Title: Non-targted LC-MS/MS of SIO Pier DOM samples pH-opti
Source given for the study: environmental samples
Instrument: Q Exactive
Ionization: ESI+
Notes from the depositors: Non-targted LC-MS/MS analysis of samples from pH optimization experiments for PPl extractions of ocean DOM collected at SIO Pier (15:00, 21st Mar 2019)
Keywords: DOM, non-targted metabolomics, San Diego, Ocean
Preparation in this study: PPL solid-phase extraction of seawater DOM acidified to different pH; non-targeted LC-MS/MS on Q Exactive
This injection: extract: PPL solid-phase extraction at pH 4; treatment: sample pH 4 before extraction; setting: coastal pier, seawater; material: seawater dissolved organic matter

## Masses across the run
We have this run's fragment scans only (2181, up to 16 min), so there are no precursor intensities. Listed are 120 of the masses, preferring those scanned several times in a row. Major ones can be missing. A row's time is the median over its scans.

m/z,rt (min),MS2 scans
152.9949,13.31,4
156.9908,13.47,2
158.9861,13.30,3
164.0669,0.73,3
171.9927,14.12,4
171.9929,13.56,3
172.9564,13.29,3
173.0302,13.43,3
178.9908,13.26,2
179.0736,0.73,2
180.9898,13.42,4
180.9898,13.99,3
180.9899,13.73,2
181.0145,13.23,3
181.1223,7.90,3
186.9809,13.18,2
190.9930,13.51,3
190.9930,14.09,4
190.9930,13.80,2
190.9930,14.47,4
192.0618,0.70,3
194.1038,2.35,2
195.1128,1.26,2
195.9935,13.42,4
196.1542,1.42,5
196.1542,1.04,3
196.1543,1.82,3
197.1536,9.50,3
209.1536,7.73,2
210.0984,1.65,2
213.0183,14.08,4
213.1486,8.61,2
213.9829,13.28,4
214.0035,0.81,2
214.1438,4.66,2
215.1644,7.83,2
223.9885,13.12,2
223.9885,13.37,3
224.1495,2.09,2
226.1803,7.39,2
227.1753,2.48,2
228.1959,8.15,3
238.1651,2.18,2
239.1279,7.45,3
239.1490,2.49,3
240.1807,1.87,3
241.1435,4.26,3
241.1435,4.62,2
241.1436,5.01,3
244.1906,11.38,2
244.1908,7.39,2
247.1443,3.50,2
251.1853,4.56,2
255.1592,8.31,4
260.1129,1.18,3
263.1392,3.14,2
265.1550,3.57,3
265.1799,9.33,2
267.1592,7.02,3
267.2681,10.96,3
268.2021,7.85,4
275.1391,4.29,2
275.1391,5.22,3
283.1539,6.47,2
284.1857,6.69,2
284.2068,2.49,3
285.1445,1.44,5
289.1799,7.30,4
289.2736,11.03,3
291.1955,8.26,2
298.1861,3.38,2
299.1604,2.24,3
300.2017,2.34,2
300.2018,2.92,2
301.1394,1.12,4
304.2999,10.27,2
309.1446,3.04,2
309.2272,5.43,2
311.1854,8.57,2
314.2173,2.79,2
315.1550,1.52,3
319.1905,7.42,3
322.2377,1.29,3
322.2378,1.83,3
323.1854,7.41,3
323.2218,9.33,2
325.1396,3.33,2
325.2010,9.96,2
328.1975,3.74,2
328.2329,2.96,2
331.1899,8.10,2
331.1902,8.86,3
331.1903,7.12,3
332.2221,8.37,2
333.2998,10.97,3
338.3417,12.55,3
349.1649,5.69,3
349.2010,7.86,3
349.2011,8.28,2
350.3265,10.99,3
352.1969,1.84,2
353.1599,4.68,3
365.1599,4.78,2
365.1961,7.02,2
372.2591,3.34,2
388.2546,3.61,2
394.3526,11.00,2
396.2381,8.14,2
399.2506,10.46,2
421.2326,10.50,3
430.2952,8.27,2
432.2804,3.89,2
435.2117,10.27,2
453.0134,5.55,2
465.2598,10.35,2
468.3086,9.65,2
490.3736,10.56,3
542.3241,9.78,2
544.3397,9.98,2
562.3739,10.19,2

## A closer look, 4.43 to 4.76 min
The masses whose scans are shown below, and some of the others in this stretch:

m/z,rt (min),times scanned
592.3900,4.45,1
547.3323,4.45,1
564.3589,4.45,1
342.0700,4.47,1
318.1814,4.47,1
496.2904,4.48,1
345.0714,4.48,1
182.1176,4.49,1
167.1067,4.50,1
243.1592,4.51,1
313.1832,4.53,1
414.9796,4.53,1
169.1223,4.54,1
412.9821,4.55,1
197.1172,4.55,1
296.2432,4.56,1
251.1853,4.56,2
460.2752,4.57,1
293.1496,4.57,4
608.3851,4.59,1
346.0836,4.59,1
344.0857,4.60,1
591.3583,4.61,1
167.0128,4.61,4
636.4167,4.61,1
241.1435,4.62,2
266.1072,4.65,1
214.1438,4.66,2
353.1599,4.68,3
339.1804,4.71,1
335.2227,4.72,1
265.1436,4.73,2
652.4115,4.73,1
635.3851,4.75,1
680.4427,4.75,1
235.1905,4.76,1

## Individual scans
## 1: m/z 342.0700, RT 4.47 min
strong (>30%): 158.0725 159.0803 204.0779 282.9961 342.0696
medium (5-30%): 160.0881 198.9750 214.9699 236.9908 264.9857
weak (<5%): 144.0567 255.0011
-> Best ion formula, uncertain: C15H21BrNO3+.
Peak formulas, by exact mass: 342.0696 = C15H21BrNO3+ (precursor); 282.9961 = C12H12BrO3+; 264.9857 = C12H10BrO2+; 236.9908 = C11H10BrO+; 214.9699 = C8H8BrO2+; 204.0779 = C12H12O3+•; 198.9750 = C8H8BrO+; 160.0881 = C11H12O+•; 159.0803 = C11H11O+; 158.0725 = C11H10O+•

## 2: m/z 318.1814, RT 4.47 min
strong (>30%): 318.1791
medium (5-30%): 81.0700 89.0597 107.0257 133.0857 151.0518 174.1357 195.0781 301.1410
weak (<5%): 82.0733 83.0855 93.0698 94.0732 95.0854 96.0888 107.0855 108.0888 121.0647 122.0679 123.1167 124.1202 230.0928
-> By mass alone: 133.0857 C6H13O3+, 123.1167 C9H15+, 121.0647 C8H9O+, 107.0855 C8H11+, 95.0854 C7H11+, 93.0698 C7H9+, 89.0597 C4H9O2+, 83.0855 C6H11+, 81.0700 C6H9+. Commonly read as 133.0857 (polyethylene glycol unit), 89.0597 (polyethylene glycol unit), though other structures fit.

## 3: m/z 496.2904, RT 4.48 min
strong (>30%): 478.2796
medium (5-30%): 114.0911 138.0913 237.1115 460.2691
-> Composition C26H42NO8+; not identified further.
Peak formulas, by exact mass: 478.2796 = C26H40NO7+; 460.2691 = C26H38NO6+; 237.1115 = C13H17O4+; 138.0913 = C8H12NO+; 114.0911 = C6H12NO+

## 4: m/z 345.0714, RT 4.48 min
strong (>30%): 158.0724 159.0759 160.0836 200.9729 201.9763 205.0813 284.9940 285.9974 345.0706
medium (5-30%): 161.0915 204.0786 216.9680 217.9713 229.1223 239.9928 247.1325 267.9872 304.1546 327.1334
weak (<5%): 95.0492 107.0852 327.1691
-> Mass differences fit C3H9N to 285.9974. By mass alone: 159.0759 C6H11N2O3+.

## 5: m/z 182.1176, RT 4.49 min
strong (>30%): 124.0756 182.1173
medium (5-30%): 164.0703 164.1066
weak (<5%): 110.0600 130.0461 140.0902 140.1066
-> Composition C10H16NO2+; not identified further.
Peak formulas, by exact mass: 182.1173 = C10H16NO2+ (precursor); 164.1066 = C10H14NO+; 140.1066 = C8H14NO+; 124.0756 = C7H10NO+; 110.0600 = C6H8NO+

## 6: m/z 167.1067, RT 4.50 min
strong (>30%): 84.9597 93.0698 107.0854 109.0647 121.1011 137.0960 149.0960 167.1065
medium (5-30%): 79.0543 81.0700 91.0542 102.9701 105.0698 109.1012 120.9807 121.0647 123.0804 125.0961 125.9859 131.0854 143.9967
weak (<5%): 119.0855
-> Composition C10H15O2+; not identified further.
Peak formulas, by exact mass: 167.1065 = C10H15O2+ (precursor); 149.0960 = C10H13O+; 137.0960 = C9H13O+; 131.0854 = C10H11+; 125.0961 = C8H13O+; 123.0804 = C8H11O+; 121.1011 = C9H13+; 121.0647 = C8H9O+; 119.0855 = C9H11+; 109.1012 = C8H13+; 109.0647 = C7H9O+; 107.0854 = C8H11+; 105.0698 = C8H9+; 93.0698 = C7H9+; 91.0542 = C7H7+; 81.0700 = C6H9+; 79.0543 = C6H7+

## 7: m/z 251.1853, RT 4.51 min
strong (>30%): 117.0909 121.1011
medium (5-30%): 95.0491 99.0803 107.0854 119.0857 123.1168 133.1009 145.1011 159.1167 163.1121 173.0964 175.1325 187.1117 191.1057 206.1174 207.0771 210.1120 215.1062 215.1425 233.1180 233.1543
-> Ion C12H27O5+, likely [M+H]+ of C12H26O5; structure open. Class: Organooxygen compounds.
Peak formulas, by exact mass: 175.1325 = C9H19O3+; 163.1121 = C11H15O+; 133.1009 = C10H13+; 123.1168 = C9H15+; 121.1011 = C9H13+; 119.0857 = C9H11+; 117.0909 = C6H13O2+; 107.0854 = C8H11+; 99.0803 = C6H11O+; 95.0491 = C6H7O+
Chance of each structure for C12H26O5 [M+H]+: Tetrapropylene glycol, CC(O)COC(C)COC(C)COC(C)CO 0.16; 3-[3-[3-(3-hydroxypropoxy)propoxy]propoxy]propan-1-ol, OCCCOCCCOCCCOCCCO 0.07; CC(O)COC(C)COCC(C)OCC(C)O 0.06; CC(O)COCC(C)OC(C)COCC(C)O 0.04; not listed 0.67

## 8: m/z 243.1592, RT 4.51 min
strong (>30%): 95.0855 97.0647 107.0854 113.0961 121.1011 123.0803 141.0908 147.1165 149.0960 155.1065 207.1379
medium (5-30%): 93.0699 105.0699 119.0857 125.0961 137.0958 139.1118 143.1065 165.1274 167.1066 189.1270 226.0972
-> Ion C13H23O4+, likely [M+H]+ of C13H22O4; structure open.
Peak formulas, by exact mass: 207.1379 = C13H19O2+; 189.1270 = C13H17O+; 167.1066 = C10H15O2+; 165.1274 = C11H17O+; 155.1065 = C9H15O2+; 149.0960 = C10H13O+; 147.1165 = C11H15+; 143.1065 = C8H15O2+; 141.0908 = C8H13O2+; 139.1118 = C9H15O+; 137.0958 = C9H13O+; 125.0961 = C8H13O+; 123.0803 = C8H11O+; 121.1011 = C9H13+; 119.0857 = C9H11+; 113.0961 = C7H13O+; 107.0854 = C8H11+; 105.0699 = C8H9+; 97.0647 = C6H9O+; 95.0855 = C7H11+; 93.0699 = C7H9+

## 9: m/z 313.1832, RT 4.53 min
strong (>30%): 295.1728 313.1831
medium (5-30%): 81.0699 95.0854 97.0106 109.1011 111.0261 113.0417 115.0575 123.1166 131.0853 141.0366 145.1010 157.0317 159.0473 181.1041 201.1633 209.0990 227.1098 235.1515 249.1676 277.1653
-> Best ion formula, uncertain: C17H29O3S+.
Peak formulas, by exact mass: 313.1831 = C17H29O3S+ (precursor); 295.1728 = C17H27O2S+; 249.1676 = C16H25S+; 235.1515 = C15H23S+; 227.1098 = C12H19O2S+; 209.0990 = C12H17OS+; 201.1633 = C15H21+; 181.1041 = C11H17S+; 159.0473 = C7H11O2S+; 157.0317 = C7H9O2S+; 145.1010 = C11H13+; 141.0366 = C7H9OS+; 131.0853 = C10H11+; 123.1166 = C9H15+; 115.0575 = C6H11S+; 113.0417 = C6H9S+; 111.0261 = C6H7S+; 109.1011 = C8H13+; 97.0106 = C5H5S+; 95.0854 = C7H11+; 81.0699 = C6H9+

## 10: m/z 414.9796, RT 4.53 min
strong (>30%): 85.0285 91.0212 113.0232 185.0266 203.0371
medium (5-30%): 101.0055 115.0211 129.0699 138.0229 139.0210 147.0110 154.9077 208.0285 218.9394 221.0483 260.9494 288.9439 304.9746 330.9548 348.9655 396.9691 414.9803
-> Mass differences fit H2O to 396.9691. By mass alone: 129.0699 C10H9+, 113.0232 C5H5O3+, 85.0285 C4H5O2+.

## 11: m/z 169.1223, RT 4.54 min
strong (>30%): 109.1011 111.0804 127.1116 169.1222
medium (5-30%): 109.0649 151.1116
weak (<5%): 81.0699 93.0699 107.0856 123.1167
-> Composition C10H17O2+; not identified further.
Peak formulas, by exact mass: 169.1222 = C10H17O2+ (precursor); 151.1116 = C10H15O+; 127.1116 = C8H15O+; 111.0804 = C7H11O+; 109.1011 = C8H13+; 109.0649 = C7H9O+; 107.0856 = C8H11+; 81.0699 = C6H9+

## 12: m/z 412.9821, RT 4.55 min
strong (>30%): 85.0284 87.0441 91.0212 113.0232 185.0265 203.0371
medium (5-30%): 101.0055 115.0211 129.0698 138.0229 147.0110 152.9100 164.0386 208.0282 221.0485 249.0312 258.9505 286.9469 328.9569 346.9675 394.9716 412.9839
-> Reads as metal adduct ion.

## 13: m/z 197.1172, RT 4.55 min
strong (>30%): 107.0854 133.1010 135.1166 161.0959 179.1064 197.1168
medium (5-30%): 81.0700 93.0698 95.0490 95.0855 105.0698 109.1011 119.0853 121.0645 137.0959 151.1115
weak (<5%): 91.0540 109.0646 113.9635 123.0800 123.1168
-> [M+H]+, C11H16O3, CC1(C)CC(O)CC2(C)OC(=O)C=C12, Loliolide [level 2] Regioisomers cannot be ruled out by MS2.
Peak formulas, by exact mass: 197.1168 = C11H17O3+ (precursor); 179.1064 = C11H15O2+; 161.0959 = C11H13O+; 151.1115 = C10H15O+; 137.0959 = C9H13O+; 135.1166 = C10H15+; 133.1010 = C10H13+; 123.1168 = C9H15+; 123.0800 = C8H11O+; 121.0645 = C8H9O+; 119.0853 = C9H11+; 109.1011 = C8H13+; 109.0646 = C7H9O+; 107.0854 = C8H11+; 105.0698 = C8H9+; 95.0855 = C7H11+; 95.0490 = C6H7O+; 93.0698 = C7H9+; 91.0540 = C7H7+; 81.0700 = C6H9+

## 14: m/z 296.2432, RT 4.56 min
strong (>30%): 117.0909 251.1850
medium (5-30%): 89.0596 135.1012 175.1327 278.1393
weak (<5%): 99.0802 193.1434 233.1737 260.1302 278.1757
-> Tentatively CCOCC(C)OCC(C)OCC(C)OCC(C)O (C14H30O5, [M+NH4]+). Class: Organooxygen compounds.
Peak formulas, by exact mass: 251.1850 = C12H27O5+; 193.1434 = C9H21O4+; 135.1012 = C6H15O3+; 117.0909 = C6H13O2+; 89.0596 = C4H9O2+
Chance of each structure for C14H30O5 [M+NH4]+: CCOCC(C)OCC(C)OCC(C)OCC(C)O 0.61; 2-[2-[2-(2-ethoxypropoxy)propoxy]propoxy]propan-1-ol, CCOC(C)COC(C)COC(C)COC(C)CO 0.06; not listed 0.33

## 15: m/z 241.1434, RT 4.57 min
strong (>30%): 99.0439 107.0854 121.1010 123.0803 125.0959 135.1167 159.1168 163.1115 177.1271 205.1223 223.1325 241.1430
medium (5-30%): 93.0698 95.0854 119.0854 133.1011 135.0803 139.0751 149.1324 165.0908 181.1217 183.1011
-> Composition C13H21O4+; not identified further.
Peak formulas, by exact mass: 241.1430 = C13H21O4+ (precursor); 223.1325 = C13H19O3+; 205.1223 = C13H17O2+; 183.1011 = C10H15O3+; 181.1217 = C11H17O2+; 177.1271 = C12H17O+; 165.0908 = C10H13O2+; 163.1115 = C11H15O+; 159.1168 = C12H15+; 149.1324 = C11H17+; 139.0751 = C8H11O2+; 135.1167 = C10H15+; 135.0803 = C9H11O+; 133.1011 = C10H13+; 125.0959 = C8H13O+; 123.0803 = C8H11O+; 121.1010 = C9H13+; 119.0854 = C9H11+; 107.0854 = C8H11+; 99.0439 = C5H7O2+; 95.0854 = C7H11+; 93.0698 = C7H9+

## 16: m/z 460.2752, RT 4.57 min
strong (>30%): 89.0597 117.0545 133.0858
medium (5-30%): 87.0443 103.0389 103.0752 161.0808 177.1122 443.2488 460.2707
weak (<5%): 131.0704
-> Likely COC(=O)COCCOCCOCCOCCOCCOCCOCCOCCO (C19H38O11, [M+NH4]+). Class: Carboxylic acids and derivatives.
Peak formulas, by exact mass: 460.2707 = C19H42NO11+ (precursor); 443.2488 = C19H39O11+; 177.1122 = C8H17O4+ (*CCOCCOCCOCCO); 161.0808 = C7H13O4+; 133.0858 = C6H13O3+ (*CCOCCOCCO); 117.0545 = C5H9O3+; 103.0752 = C5H11O2+; 103.0389 = C4H7O3+; 89.0597 = C4H9O2+ (*CCOCCO); 87.0443 = C4H7O2+
Chance of each structure for C19H38O11 [M+NH4]+: COC(=O)COCCOCCOCCOCCOCCOCCOCCOCCO 0.73; O=C(O)CCOCCOCCOCCOCCOCCOCCOCCOCCO 0.05; not listed 0.22

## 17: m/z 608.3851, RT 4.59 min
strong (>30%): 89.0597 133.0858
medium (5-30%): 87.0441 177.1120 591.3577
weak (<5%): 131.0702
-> C26H54O14, [M+NH4]+: HO-PEG13-OH or an isomer (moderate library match). O(CCOCCOCCOCCOCCOCCO)CCOCCOCCOCCOCCOCCOCCO.
Peak formulas, by exact mass: 177.1120 = C8H17O4+; 133.0858 = C6H13O3+; 89.0597 = C4H9O2+; 87.0441 = C4H7O2+

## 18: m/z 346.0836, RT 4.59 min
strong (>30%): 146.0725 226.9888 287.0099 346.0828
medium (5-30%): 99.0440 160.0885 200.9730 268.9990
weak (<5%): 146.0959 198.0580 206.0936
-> Mass differences fit C3H9N to 287.0099. By mass alone: 99.0440 C5H7O2+.

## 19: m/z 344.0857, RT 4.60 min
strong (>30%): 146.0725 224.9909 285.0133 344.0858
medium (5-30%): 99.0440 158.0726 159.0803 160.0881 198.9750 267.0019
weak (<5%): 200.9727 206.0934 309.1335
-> Best ion formula, uncertain: C15H23BrNO3+.
Peak formulas, by exact mass: 344.0858 = C15H23BrNO3+ (precursor); 267.0019 = C12H12BrO2+; 224.9909 = C10H10BrO+; 198.9750 = C8H8BrO+; 159.0803 = C11H11O+; 146.0725 = C10H10O+•; 99.0440 = C5H7O2+

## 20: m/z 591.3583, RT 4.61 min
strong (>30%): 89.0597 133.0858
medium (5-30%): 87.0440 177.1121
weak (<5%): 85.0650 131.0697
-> Elutes with scan 17, and the two masses fit one molecule, C26H54O14, as [M+NH4]+ there and [M+H]+ here. C26H54O14, [M+H]+: HO-PEG13-OH or an isomer (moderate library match). O(CCOCCOCCO)CCOCCOCCOCCOCCOCCOCCOCCOCCOCCO.
Peak formulas, by exact mass: 177.1121 = C8H17O4+; 133.0858 = C6H13O3+; 131.0697 = C6H11O3+; 89.0597 = C4H9O2+; 87.0440 = C4H7O2+

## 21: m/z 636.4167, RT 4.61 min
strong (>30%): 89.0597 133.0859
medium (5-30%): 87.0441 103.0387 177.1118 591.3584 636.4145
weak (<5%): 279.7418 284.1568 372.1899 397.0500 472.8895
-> Ion C28H62NO14+, likely [M+NH4]+ of C28H58O14; structure open. Class: Organooxygen compounds.
Peak formulas, by exact mass: 636.4145 = C28H62NO14+ (precursor); 591.3584 = C26H55O14+; 177.1118 = C8H17O4+; 133.0859 = C6H13O3+; 103.0387 = C4H7O3+; 89.0597 = C4H9O2+; 87.0441 = C4H7O2+
Chance of each structure for C28H58O14 [M+NH4]+: CCOCCOCCOCCOCCOCCOCCOCCOCCOCCOCCOCCOCCOCCO 0.19; OCCOCCOCCOCCOCCOCCOCCCCOCCOCCOCCOCCOCCOCCO (in silico) 0.13; not listed 0.68

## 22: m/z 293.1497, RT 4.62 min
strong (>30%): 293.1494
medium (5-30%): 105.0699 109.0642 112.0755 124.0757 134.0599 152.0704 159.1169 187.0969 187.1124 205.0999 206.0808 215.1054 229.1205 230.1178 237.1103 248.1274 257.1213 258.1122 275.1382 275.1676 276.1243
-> Ion C15H21N2O4+, likely [M+H]+ of C15H20N2O4; structure open.
Peak formulas, by exact mass: 293.1494 = C15H21N2O4+ (precursor); 275.1382 = C15H19N2O3+; 258.1122 = C15H16NO3+; 248.1274 = C14H18NO3+; 230.1178 = C14H16NO2+; 206.0808 = C11H12NO3+; 187.1124 = C13H15O+; 187.0969 = C9H15O4+; 159.1169 = C12H15+; 152.0704 = C8H10NO2+; 134.0599 = C8H8NO+; 124.0757 = C7H10NO+; 112.0755 = C6H10NO+; 109.0642 = C7H9O+; 105.0699 = C8H9+
Chance of each structure for C15H20N2O4 [M+H]+: Epiderstatin, CC1CC(C)C(O)=NC1=CC(=O)CC1CC(=O)N=C(O)C1 0.42; Bripiodionen, CC(C)C1OC(=C2C(=O)C(CC(N)=O)N=C2O)C=CC1C 0.17; not listed 0.41

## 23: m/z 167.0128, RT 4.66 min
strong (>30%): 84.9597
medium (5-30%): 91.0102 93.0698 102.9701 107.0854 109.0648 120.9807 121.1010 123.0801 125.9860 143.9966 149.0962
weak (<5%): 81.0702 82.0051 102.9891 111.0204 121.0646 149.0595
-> Probably not a sample metabolite as such: calcium adduct ion, CaC5H7N2O2+.

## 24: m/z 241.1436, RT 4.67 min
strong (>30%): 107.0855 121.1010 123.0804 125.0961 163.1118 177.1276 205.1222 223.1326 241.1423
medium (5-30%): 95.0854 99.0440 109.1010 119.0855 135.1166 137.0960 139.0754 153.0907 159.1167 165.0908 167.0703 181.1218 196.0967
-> Ion C13H21O4+, likely [M+H]+ of C13H20O4; structure open.
Peak formulas, by exact mass: 241.1423 = C13H21O4+ (precursor); 223.1326 = C13H19O3+; 205.1222 = C13H17O2+; 181.1218 = C11H17O2+; 177.1276 = C12H17O+; 167.0703 = C9H11O3+; 165.0908 = C10H13O2+; 163.1118 = C11H15O+; 159.1167 = C12H15+; 153.0907 = C9H13O2+; 139.0754 = C8H11O2+; 137.0960 = C9H13O+; 135.1166 = C10H15+; 125.0961 = C8H13O+; 123.0804 = C8H11O+; 121.1010 = C9H13+; 119.0855 = C9H11+; 109.1010 = C8H13+; 107.0855 = C8H11+; 99.0440 = C5H7O2+; 95.0854 = C7H11+

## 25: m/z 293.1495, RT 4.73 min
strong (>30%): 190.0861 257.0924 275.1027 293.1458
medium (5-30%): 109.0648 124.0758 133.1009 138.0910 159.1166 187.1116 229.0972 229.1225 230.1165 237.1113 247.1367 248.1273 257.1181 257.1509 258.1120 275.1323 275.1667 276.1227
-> Mass differences fit NH3 to 276.1227, CH3NO to 248.1273. By mass alone: 159.1166 C12H15+, 138.0910 C8H12NO+, 133.1009 C10H13+, 124.0758 C7H10NO+, 109.0648 C7H9O+.

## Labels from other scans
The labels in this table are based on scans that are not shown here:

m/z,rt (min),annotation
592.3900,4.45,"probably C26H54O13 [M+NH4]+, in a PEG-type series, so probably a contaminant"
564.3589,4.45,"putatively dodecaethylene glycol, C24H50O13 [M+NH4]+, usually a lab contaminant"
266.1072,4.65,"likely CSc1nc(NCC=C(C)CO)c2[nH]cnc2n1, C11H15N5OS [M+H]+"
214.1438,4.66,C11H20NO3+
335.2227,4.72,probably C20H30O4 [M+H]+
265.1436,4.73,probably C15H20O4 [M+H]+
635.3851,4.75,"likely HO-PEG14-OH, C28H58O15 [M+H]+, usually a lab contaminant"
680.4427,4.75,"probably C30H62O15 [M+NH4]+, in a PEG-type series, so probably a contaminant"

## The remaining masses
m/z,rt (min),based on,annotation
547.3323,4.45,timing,"probably [M+H]+ of the molecule that gives 564.3589 (putatively dodecaethylene glycol), usually a lab contaminant"
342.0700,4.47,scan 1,tentatively C15H21BrNO3+
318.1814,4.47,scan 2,unknown
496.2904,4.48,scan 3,C26H42NO8+
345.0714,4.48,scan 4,unknown
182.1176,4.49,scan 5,C10H16NO2+
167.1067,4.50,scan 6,C10H15O2+
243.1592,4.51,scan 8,probably C13H22O4 [M+H]+
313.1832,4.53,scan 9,tentatively C17H29O3S+
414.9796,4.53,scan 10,unknown
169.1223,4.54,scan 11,C10H17O2+
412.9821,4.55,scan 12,probably a metal adduct ion
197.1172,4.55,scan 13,"putatively Loliolide, C11H16O3 [M+H]+"
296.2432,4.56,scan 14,"tentatively CCOCC(C)OCC(C)OCC(C)OCC(C)O, C14H30O5 [M+NH4]+, usually a lab contaminant"
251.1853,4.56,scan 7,probably C12H26O5 [M+H]+
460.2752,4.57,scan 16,"likely COC(=O)COCCOCCOCCOCCOCCOCCOCCOCCO, C19H38O11 [M+NH4]+, usually a lab contaminant"
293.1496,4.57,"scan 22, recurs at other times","probably C15H20N2O4 [M+H]+ (perhaps background, or a peak's tail)"
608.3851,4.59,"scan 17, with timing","probably [M+NH4]+ of the molecule that gives 591.3583 (tentatively HO-PEG13-OH or an isomer), usually a lab contaminant"
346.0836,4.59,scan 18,unknown
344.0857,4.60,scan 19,tentatively C15H23BrNO3+
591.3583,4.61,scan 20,"tentatively HO-PEG13-OH or an isomer, C26H54O14 [M+H]+, usually a lab contaminant"
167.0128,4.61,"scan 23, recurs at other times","probably a calcium adduct ion (perhaps background, or a peak's tail)"
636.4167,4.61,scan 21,"probably C28H58O14 [M+NH4]+, in a PEG-type series, so probably a contaminant"
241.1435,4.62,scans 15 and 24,probably C13H20O4 [M+H]+
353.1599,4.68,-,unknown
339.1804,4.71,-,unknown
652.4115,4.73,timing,"probably [M+NH4]+ of the molecule that gives 635.3851 (likely HO-PEG14-OH), usually a lab contaminant"
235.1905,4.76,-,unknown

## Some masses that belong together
- At 4.45 min, 2 masses probably come from one molecule, putatively dodecaethylene glycol (C24H50O13), usually a lab contaminant: 564.3589 [M+NH4]+ and 547.3323 [M+H]+.
- At 4.61 min, 2 masses probably come from one molecule, tentatively HO-PEG13-OH or an isomer (C26H54O14), usually a lab contaminant: 591.3583 [M+H]+ and 608.3851 [M+NH4]+.
- At 4.75 min, 2 masses probably come from one molecule, likely HO-PEG14-OH (C28H58O15), usually a lab contaminant: 635.3851 [M+H]+ and 652.4115 [M+NH4]+.